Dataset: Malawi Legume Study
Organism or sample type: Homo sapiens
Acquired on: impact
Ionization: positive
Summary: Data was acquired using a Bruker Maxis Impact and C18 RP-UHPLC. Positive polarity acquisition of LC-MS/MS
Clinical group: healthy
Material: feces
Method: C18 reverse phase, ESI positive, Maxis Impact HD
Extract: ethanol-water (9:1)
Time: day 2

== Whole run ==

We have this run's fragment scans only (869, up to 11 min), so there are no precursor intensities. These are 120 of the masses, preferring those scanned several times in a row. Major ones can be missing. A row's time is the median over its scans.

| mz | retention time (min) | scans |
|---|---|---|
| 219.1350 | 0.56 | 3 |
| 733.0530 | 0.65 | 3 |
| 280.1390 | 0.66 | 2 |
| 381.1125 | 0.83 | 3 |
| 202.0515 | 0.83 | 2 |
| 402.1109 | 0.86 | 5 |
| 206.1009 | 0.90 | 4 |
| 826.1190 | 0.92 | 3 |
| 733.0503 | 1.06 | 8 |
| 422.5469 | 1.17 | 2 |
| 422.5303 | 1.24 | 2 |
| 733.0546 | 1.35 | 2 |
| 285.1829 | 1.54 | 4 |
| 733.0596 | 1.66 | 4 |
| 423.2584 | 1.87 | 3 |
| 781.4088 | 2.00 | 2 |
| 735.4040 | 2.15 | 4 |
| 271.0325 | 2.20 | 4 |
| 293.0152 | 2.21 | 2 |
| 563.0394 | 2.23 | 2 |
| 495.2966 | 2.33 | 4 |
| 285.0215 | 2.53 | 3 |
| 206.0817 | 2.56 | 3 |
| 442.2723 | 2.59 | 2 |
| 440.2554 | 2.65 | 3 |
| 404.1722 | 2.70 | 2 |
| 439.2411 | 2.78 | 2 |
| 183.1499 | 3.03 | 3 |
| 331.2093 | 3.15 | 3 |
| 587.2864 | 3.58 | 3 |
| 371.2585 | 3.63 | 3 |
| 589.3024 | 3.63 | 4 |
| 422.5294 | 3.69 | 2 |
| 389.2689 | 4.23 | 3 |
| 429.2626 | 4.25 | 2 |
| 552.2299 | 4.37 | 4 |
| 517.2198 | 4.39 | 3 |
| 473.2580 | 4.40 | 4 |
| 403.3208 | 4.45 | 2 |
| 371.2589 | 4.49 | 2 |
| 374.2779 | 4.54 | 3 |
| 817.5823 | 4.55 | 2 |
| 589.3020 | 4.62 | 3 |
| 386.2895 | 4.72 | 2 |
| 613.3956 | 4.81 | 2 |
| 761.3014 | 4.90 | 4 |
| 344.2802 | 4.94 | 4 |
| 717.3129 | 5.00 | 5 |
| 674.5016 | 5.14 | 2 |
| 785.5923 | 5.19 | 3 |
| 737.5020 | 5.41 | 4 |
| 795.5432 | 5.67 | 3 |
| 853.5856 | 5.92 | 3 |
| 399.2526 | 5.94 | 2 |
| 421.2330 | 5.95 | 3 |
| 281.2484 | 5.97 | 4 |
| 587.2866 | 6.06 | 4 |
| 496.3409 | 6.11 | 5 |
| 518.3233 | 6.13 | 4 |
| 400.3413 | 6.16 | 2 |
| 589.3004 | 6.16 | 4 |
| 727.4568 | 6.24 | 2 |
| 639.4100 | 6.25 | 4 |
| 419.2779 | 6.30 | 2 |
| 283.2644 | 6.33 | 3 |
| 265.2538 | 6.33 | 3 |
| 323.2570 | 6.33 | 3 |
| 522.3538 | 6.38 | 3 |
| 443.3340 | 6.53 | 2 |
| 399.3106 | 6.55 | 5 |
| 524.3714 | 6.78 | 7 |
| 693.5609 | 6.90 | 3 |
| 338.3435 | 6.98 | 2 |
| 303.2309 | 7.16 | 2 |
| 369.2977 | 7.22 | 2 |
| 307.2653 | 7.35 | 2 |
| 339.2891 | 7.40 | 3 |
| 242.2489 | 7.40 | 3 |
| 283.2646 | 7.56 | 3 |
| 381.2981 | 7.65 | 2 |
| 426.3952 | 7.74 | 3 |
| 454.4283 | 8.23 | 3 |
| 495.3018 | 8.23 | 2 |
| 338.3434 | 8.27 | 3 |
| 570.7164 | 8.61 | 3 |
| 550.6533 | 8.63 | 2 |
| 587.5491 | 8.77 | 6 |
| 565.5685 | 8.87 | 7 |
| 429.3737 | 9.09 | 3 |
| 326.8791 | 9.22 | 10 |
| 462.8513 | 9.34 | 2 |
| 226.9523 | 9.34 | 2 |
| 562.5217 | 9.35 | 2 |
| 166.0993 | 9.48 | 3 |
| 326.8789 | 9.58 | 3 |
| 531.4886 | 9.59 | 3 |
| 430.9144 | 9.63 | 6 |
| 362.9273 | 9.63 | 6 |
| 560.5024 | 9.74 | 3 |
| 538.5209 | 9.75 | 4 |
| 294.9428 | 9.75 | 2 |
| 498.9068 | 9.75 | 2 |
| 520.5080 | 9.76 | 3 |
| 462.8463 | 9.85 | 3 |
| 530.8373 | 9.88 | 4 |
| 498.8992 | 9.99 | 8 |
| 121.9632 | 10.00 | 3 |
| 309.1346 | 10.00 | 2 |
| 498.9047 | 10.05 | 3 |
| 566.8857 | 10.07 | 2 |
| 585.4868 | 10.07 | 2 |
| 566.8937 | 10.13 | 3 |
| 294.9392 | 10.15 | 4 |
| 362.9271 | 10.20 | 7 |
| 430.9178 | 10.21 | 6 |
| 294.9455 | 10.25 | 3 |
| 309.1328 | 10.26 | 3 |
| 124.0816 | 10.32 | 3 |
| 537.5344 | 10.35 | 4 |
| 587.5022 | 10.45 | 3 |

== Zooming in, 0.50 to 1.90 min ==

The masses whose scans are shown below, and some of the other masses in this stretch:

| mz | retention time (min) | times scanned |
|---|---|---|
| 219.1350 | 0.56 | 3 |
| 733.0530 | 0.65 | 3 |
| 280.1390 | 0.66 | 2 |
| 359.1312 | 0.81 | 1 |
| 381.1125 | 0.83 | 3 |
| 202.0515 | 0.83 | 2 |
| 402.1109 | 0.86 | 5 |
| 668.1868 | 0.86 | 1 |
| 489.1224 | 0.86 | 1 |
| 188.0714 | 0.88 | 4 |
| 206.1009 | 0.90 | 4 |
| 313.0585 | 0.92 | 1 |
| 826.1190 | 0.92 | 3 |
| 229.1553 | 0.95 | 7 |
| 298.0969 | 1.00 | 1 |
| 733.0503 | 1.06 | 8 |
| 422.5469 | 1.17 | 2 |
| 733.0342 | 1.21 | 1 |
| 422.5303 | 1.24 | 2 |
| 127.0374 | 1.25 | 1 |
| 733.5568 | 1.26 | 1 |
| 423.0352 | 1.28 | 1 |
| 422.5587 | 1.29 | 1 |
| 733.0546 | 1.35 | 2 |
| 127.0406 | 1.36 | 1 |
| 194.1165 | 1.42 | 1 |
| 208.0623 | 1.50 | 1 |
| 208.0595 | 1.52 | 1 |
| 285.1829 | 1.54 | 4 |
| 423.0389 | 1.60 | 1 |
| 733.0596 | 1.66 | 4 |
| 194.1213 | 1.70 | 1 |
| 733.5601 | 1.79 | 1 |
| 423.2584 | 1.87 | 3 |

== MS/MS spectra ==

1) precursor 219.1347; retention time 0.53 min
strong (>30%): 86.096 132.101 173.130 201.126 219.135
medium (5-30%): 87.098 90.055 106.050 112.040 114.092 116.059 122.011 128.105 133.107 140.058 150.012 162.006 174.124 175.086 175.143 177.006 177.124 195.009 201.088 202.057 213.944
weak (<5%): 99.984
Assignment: Tentatively Serylleucine, CC(C)CC(NC(=O)C(N)CO)C(=O)O or a related isomer (C9H18N2O4, [M+H]+).

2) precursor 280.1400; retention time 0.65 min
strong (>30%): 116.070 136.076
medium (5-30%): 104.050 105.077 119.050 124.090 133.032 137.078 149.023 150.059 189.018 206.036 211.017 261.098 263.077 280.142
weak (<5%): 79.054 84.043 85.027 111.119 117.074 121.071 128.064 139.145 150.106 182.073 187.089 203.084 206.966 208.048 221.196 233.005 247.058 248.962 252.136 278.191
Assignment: By mass alone: 116.070 C5H10NO2+. Formula candidates: C11H22NO7+, score 0.45; C12H26NO2S2+, score 0.23. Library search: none.

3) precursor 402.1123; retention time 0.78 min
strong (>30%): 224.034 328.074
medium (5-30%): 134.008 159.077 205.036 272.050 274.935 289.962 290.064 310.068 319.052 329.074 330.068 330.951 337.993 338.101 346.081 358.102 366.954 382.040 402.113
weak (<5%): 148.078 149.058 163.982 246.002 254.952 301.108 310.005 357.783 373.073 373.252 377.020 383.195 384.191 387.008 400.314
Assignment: Ion formula probably C19H20N3O5S+. Confidence 0.63.
Structure candidates for C19H19N3O5S [M+H]+, most likely first: CCOC(=O)CNS(=O)(=O)c1cc(-c2n[nH]c(=O)c3ccccc23)ccc1C (0.39); not listed (0.61)
Fragment ions: 134.008 = C3H4NO5+; 159.077 = C6H11N2O3+; 272.050 = C13H10N3O2S+; 290.064 = C18H12NOS+; 301.108 = C17H17O5+; 319.052 = C18H11N2O2S+; 328.074 = C16H14N3O3S+; 330.068 = C19H12N3OS+; 338.101 = C19H16NO5+; 402.113 = precursor

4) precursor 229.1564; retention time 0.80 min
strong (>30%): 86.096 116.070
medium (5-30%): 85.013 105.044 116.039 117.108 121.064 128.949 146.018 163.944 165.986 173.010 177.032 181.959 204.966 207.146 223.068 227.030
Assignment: Formula candidates: C11H21N2O3+, score 0.12. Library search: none.

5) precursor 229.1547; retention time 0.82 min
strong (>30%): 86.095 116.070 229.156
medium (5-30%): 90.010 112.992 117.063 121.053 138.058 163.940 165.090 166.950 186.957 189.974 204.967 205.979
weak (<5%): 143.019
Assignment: Ion formula probably C11H21N2O3+. Confidence 0.61. Class: Carboxylic acids and derivatives.
Structure candidates for C11H20N2O3 [M+H]+, most likely first: H-Ile-Pro-OH, CCC(C)C(N)C(=O)N1CCCC1C(=O)O (0.16); Leucylproline, CC(C)CC(N)C(=O)N1CCCC1C(=O)O (0.08); not listed (0.76)
Fragment ions: 86.095 = C5H12N+; 116.070 = C5H10NO2+; 165.090 = C10H13O2+; 229.156 = precursor

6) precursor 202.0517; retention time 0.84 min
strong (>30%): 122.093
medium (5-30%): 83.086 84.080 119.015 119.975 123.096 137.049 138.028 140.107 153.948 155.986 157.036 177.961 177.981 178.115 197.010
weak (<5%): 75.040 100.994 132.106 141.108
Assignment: By mass alone: 84.080 C5H10N+. Formula: undetermined. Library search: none.

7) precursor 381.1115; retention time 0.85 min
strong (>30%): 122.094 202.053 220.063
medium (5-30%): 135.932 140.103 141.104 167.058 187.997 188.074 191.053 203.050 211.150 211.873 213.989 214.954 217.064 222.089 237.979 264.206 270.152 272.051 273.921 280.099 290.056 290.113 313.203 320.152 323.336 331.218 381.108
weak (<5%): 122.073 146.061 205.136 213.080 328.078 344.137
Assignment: Ion formula probably C17H21N2O6S+. Confidence 0.53.
Fragment ions: 146.061 = C9H8NO+; 188.074 = C8H14NO2S+; 191.053 = C11H11OS+; 202.053 = C8H12NO3S+; 220.063 = C8H14NO4S+; 280.099 = C14H18NO3S+; 381.108 = precursor

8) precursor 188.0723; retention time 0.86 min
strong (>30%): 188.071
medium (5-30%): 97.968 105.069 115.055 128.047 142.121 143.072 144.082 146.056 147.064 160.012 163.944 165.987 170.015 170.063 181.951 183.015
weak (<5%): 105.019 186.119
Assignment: The ion is C11H10NO2+. A better scan would help confirm this.

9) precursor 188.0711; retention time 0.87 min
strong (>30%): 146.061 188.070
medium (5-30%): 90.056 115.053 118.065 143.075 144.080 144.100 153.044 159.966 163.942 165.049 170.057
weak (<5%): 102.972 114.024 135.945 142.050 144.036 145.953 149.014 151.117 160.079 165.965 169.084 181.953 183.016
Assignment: The ion is C11H10NO2+.

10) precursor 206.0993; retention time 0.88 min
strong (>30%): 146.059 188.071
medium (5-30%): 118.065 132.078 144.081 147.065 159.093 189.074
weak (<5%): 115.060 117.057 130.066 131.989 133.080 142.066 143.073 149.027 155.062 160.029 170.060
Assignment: By mass alone: 144.081 C10H10N+, 118.065 C8H8N+. Formula: undetermined. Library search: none.

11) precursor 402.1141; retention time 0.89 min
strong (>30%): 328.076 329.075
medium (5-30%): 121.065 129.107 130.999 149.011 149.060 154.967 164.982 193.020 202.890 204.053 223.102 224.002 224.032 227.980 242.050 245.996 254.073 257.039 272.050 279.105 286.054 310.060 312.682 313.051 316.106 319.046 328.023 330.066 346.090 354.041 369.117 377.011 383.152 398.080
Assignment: By mass alone: 121.065 C8H9O+. Formula: undetermined. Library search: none.

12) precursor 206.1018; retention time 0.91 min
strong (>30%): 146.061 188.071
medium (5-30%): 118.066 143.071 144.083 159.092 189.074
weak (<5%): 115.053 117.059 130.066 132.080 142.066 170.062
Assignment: By mass alone: 143.071 C7H11O3+, 118.066 C8H8N+. Formula: undetermined. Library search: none.

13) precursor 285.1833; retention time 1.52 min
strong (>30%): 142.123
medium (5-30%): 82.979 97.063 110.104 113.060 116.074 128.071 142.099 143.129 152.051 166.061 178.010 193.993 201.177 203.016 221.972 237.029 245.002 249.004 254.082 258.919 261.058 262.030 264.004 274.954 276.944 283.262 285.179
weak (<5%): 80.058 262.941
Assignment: Ion formula probably C14H25N2O4+. A better scan would help confirm this. Confidence 0.63.
Fragment ions: 113.060 = C6H9O2+; 128.071 = C6H10NO2+; 142.123 = C8H16NO+; 285.179 = precursor

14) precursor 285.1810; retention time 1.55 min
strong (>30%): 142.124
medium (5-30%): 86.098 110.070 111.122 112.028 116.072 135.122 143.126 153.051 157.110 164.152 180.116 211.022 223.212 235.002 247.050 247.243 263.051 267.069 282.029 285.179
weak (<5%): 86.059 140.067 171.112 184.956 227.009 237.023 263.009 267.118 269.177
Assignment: Ion formula probably C14H25N2O4+. A better scan would help confirm this. Some main peaks are unassigned, so the spectrum may be mixed.

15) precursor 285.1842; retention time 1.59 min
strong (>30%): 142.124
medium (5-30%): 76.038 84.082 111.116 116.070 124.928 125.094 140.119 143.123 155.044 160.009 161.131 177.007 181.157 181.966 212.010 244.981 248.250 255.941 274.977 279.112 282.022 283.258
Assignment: By mass alone: 142.124 C8H16NO+, 111.116 C8H15+, 84.082 C5H10N+. Formula: undetermined. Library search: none.

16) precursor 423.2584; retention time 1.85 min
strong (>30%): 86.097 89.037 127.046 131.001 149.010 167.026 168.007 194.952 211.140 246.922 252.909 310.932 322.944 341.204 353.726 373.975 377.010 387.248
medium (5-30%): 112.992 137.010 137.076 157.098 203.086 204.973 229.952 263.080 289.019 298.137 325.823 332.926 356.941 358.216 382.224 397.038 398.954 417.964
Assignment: Ion formula probably C21H35N4O5+. A better scan would help confirm this. Some main peaks are unassigned, so the spectrum may be mixed.

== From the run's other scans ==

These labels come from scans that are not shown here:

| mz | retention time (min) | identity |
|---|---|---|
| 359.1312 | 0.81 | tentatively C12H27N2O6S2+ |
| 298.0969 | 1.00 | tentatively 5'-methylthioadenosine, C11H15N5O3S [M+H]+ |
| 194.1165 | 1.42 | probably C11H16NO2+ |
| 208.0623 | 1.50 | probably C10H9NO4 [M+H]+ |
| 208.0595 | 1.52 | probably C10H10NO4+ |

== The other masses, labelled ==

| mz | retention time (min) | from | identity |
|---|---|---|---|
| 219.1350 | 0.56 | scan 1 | tentatively Serylleucine or an isomer, C9H18N2O4 [M+H]+ |
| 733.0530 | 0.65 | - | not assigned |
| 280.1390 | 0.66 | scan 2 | not assigned |
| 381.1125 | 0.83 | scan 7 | tentatively C17H21N2O6S+ |
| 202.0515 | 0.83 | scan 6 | not assigned |
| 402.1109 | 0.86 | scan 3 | tentatively C19H20N3O5S+ |
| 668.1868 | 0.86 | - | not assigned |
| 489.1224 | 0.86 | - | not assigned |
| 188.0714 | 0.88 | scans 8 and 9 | probably C11H10NO2+ |
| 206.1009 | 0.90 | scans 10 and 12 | not assigned |
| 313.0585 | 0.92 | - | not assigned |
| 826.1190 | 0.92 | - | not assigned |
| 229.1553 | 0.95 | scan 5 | tentatively C11H21N2O3+ |
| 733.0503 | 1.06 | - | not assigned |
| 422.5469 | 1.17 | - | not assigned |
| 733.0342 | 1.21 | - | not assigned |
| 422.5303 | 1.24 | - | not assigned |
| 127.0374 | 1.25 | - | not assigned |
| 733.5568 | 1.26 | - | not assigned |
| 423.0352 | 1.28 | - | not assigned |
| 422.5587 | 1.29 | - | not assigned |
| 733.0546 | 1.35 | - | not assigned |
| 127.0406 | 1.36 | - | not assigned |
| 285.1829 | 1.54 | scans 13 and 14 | tentatively C14H25N2O4+ |
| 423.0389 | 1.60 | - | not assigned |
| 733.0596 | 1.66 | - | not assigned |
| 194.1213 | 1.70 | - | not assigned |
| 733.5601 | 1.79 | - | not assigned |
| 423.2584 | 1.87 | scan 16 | tentatively C21H35N4O5+ (the spectrum may be mixed) |